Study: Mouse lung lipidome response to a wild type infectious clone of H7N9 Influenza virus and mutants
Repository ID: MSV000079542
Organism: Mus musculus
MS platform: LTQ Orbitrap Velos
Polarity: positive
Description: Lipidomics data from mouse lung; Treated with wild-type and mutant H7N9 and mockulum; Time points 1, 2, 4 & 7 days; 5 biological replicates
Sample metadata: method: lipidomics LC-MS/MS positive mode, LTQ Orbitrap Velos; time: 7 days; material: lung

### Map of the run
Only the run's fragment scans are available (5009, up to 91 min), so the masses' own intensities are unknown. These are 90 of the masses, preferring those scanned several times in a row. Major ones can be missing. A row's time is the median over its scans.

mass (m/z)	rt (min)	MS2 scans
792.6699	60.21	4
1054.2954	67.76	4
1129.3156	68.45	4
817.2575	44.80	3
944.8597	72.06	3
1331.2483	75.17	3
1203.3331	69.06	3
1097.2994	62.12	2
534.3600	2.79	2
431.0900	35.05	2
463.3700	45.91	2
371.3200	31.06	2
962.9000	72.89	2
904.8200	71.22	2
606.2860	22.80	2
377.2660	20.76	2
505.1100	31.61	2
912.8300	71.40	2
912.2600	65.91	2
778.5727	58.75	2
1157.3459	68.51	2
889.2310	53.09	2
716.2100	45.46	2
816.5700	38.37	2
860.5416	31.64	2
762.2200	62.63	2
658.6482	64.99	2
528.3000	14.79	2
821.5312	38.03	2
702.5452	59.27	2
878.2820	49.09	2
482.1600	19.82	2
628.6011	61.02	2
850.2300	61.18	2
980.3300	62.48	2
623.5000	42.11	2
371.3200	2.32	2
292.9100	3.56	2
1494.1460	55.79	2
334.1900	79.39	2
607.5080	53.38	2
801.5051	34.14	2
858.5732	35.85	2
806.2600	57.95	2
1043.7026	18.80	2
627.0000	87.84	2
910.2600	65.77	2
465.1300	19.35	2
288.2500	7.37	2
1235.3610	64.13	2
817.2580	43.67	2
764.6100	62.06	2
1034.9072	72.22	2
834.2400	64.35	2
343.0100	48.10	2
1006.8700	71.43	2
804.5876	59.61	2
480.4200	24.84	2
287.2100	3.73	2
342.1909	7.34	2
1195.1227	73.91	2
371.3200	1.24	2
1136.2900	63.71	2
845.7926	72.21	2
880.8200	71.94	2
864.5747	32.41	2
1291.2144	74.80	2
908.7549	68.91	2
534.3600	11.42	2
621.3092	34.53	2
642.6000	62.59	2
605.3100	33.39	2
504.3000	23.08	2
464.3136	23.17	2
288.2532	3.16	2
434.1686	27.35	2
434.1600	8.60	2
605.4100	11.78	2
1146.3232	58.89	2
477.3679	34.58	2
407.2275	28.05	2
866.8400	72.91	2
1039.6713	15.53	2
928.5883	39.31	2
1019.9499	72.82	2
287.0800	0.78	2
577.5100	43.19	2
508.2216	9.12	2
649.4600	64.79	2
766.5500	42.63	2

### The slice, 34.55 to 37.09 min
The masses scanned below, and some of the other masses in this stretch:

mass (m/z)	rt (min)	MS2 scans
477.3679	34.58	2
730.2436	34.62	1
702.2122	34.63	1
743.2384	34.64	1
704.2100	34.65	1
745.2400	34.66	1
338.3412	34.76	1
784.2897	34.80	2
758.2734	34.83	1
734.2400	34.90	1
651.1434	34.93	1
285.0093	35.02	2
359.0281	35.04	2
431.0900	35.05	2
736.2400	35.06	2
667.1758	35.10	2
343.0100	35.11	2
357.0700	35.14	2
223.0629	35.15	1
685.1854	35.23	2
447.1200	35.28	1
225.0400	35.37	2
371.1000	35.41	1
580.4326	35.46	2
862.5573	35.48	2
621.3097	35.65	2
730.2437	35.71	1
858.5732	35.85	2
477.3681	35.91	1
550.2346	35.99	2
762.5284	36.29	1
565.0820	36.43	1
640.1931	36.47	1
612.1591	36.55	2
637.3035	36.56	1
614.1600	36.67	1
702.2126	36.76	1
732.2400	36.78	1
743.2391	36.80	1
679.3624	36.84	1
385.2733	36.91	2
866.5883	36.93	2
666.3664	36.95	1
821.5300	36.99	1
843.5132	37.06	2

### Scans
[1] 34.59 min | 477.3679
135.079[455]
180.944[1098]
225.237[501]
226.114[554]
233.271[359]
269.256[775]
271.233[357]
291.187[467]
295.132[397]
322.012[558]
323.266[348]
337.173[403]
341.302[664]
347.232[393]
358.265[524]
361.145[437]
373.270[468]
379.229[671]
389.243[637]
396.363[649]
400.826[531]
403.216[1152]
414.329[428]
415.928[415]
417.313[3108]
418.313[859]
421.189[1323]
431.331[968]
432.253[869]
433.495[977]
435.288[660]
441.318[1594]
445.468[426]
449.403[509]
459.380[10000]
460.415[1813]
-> Best ion formula, uncertain: C28H49N2O4+. A better scan would help confirm this. Much of the strong signal is not assigned to this ion.

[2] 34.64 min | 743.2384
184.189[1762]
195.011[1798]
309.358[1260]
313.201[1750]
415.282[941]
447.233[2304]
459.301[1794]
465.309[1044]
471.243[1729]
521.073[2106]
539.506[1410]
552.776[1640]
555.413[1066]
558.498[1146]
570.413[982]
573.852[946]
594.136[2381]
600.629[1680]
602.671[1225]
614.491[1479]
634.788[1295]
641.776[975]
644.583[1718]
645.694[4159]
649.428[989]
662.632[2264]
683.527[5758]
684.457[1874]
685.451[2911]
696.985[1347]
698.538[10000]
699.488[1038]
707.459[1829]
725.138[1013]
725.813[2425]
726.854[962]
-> Best ion formula, uncertain: C33H43O19+. Much of the strong signal is not assigned to this ion.

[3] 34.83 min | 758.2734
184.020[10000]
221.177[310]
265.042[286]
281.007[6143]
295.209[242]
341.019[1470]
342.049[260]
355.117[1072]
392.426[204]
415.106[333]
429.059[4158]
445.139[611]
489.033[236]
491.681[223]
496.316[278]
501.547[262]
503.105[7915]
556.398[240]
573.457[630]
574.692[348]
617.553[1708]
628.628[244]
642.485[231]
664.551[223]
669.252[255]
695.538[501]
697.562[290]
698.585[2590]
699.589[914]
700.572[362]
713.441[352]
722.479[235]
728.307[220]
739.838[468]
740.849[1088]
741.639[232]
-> Ranked ion formulas (unconfirmed): C40H44N3O10S+, score 0.12.

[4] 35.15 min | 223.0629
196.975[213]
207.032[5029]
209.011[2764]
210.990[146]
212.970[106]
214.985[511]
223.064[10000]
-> Reads as siloxane background ion.

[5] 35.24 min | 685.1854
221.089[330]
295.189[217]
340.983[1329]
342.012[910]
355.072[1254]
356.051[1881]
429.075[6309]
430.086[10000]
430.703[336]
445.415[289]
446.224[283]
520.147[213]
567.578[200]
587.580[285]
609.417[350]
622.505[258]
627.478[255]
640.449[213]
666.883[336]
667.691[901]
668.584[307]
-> Reads as siloxane background ion. A better scan would help confirm this.

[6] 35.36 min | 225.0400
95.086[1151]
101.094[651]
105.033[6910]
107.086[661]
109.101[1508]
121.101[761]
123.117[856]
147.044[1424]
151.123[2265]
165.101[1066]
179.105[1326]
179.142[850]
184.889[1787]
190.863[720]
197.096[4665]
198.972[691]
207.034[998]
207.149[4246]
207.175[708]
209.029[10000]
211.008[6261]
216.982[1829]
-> Unknown.

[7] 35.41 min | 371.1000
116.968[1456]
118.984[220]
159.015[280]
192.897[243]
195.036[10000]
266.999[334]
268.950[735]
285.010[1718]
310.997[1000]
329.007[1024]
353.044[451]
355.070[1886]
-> Reads as siloxane background ion. A better scan would help confirm this.

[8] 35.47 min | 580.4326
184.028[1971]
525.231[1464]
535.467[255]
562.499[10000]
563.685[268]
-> Best ion formula, uncertain: C30H63NO7P+. Much of the strong signal is not assigned to this ion.

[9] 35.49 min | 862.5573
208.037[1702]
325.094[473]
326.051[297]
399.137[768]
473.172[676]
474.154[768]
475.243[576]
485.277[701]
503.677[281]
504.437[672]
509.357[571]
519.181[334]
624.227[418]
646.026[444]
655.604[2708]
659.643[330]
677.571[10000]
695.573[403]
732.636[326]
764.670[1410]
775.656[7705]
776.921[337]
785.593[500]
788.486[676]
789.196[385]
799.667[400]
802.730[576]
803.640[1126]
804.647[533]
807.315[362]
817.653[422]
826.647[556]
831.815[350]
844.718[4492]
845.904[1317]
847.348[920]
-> The ion is C46H82NNaO10P+. A better scan would help confirm this.

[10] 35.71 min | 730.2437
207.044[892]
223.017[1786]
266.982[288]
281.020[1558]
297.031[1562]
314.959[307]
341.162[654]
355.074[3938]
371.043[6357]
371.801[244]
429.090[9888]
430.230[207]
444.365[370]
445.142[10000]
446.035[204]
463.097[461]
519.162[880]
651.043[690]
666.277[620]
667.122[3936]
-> Ranked ion formulas (unconfirmed): C34H40N3O15+, score 0.12.

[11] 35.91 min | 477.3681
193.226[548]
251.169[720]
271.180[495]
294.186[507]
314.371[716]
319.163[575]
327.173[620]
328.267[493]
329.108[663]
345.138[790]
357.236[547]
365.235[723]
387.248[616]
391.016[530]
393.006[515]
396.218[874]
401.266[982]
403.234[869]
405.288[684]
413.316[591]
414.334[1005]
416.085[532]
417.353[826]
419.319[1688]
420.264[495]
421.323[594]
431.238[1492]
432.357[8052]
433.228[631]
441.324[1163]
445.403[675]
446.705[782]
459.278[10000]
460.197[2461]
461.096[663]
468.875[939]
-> Best ion formula, uncertain: C28H49N2O4+. A better scan would help confirm this.

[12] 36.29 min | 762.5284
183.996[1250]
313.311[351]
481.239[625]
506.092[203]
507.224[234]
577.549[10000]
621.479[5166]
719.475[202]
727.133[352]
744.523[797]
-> Tentatively the lipid PS 34:1 (C40H76NO10P, [M+H]+).

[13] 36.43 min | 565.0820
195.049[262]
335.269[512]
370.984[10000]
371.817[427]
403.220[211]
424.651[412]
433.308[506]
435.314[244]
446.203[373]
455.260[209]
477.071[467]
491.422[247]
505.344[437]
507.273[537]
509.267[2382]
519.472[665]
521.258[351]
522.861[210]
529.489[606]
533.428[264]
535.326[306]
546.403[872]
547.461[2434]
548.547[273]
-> Best ion formula, uncertain: C16H27N2O16P2+. A better scan would help confirm this.

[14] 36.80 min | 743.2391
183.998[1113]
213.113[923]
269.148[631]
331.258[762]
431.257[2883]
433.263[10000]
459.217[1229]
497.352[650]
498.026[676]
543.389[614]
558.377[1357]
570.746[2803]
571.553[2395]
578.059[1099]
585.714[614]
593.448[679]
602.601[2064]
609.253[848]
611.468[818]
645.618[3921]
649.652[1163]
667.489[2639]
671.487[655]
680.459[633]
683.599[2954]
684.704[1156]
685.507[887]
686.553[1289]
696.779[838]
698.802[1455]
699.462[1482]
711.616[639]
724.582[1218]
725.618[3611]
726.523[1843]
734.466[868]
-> Best ion formula, uncertain: C33H43O19+. A better scan would help confirm this. Much of the strong signal is not assigned to this ion.

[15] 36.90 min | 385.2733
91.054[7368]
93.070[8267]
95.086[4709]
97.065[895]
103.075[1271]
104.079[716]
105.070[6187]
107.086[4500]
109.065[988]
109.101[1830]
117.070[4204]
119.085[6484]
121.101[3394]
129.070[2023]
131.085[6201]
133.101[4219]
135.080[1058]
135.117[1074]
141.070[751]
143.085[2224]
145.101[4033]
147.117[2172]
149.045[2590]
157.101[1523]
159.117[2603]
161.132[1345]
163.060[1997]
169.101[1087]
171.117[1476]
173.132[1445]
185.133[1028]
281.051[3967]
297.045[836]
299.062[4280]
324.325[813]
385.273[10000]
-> By mass alone: 173.132 C13H17+, 171.117 C13H15+, 169.101 C13H13+, 163.060 C6H11O5+, 161.132 C12H17+, 159.117 C12H15+, 157.101 C12H13+, 147.117 C11H15+, 145.101 C11H13+, 143.085 C11H11+, 141.070 C11H9+, 135.117 C10H15+, 135.080 C9H11O+, 133.101 C10H13+, 131.085 C10H11+, 129.070 C10H9+, 121.101 C9H13+, 119.085 C9H11+, 117.070 C9H9+, 109.101 C8H13+, 109.065 C7H9O+, 107.086 C8H11+, 105.070 C8H9+, 103.075 C5H11O2+, 97.065 C6H9O+, 95.086 C7H11+, 93.070 C7H9+, 91.054 C7H7+. Often a marker: 163.060 (hexose oxonium), 91.054 (benzyl or tropylium); isomers are possible. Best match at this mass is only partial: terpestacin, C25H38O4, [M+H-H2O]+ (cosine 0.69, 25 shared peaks).

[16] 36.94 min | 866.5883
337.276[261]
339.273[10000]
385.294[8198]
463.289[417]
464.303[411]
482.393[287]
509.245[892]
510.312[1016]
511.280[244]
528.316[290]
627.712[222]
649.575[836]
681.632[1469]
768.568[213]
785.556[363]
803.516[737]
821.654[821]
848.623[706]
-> Best ion formula, uncertain: C48H85NO10P+.
Fragment ions: 649.575 = C41H77O5+ | 510.312 = C28H47O6P+• | 385.294 = C22H41O5+

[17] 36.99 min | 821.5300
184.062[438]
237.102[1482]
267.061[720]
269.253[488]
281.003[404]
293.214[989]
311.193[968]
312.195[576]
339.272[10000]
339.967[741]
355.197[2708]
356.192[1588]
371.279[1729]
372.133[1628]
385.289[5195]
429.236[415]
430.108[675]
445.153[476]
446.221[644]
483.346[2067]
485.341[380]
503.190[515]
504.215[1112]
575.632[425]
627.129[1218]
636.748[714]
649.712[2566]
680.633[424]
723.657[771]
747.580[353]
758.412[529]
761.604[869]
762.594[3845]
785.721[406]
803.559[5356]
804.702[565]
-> Best ion formula, uncertain: C46H78O10P+. Another ion of the same compound would help confirm this. Much of the strong signal is not assigned to this ion.

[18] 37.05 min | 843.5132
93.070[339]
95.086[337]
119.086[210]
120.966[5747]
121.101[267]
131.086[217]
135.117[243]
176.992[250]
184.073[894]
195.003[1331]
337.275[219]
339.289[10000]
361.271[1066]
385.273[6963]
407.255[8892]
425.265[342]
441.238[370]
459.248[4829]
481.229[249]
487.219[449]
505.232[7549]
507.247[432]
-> Likely formula C46H77O10P ([M+Na]+, ion C46H77NaO10P+).
Fragment ions: 507.247 = C25H41NaO7P+ | 505.232 = C25H39NaO7P+ | 459.248 = C21H41NaO7P+ | 385.273 = C25H37O3+ | 361.271 = C21H38NaO3+ | 339.289 = C21H39O3+ | 195.003 = C3H9NaO6P+

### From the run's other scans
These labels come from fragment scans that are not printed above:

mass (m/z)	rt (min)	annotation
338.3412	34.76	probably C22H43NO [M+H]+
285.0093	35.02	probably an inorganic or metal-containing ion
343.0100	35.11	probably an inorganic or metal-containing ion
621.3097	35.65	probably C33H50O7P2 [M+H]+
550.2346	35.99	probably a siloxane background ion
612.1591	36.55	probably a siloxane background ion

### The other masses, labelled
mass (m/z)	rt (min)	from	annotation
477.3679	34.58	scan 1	tentatively C28H49N2O4+ (the spectrum may be mixed)
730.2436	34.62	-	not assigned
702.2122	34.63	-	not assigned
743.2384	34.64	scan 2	tentatively C33H43O19+ (the spectrum may be mixed)
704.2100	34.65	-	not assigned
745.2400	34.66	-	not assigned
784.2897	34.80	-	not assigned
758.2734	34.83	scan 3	not assigned
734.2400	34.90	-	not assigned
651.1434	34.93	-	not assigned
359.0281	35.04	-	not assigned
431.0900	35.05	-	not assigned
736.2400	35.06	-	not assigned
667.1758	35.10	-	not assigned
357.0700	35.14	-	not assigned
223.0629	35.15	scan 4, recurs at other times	probably a siloxane background ion (perhaps background, or a peak's tail)
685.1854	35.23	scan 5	probably a siloxane background ion
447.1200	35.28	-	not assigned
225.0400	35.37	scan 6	not assigned
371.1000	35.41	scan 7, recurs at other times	probably a siloxane background ion (perhaps background, or a peak's tail)
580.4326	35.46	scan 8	tentatively C30H63NO7P+ (the spectrum may be mixed)
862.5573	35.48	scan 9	probably C46H82NNaO10P+
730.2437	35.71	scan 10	not assigned
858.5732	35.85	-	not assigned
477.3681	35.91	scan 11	tentatively C28H49N2O4+
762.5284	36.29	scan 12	tentatively PS 34:1, C40H76NO10P [M+H]+
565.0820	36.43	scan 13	tentatively C16H27N2O16P2+
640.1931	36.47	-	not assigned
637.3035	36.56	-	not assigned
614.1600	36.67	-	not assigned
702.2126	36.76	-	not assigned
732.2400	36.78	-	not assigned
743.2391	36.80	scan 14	tentatively C33H43O19+ (the spectrum may be mixed)
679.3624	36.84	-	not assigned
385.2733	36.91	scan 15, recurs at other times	not assigned (perhaps background, or a peak's tail)
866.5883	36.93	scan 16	tentatively C48H85NO10P+
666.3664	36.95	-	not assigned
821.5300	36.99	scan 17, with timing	probably [M+H]+ of the molecule that gives 843.5132 (C46H77O10P)
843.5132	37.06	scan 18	probably C46H77O10P [M+Na]+

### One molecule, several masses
- At 37.06 min, 2 masses probably come from one molecule, C46H77O10P: 843.5132 [M+Na]+ and 821.5300 [M+H]+.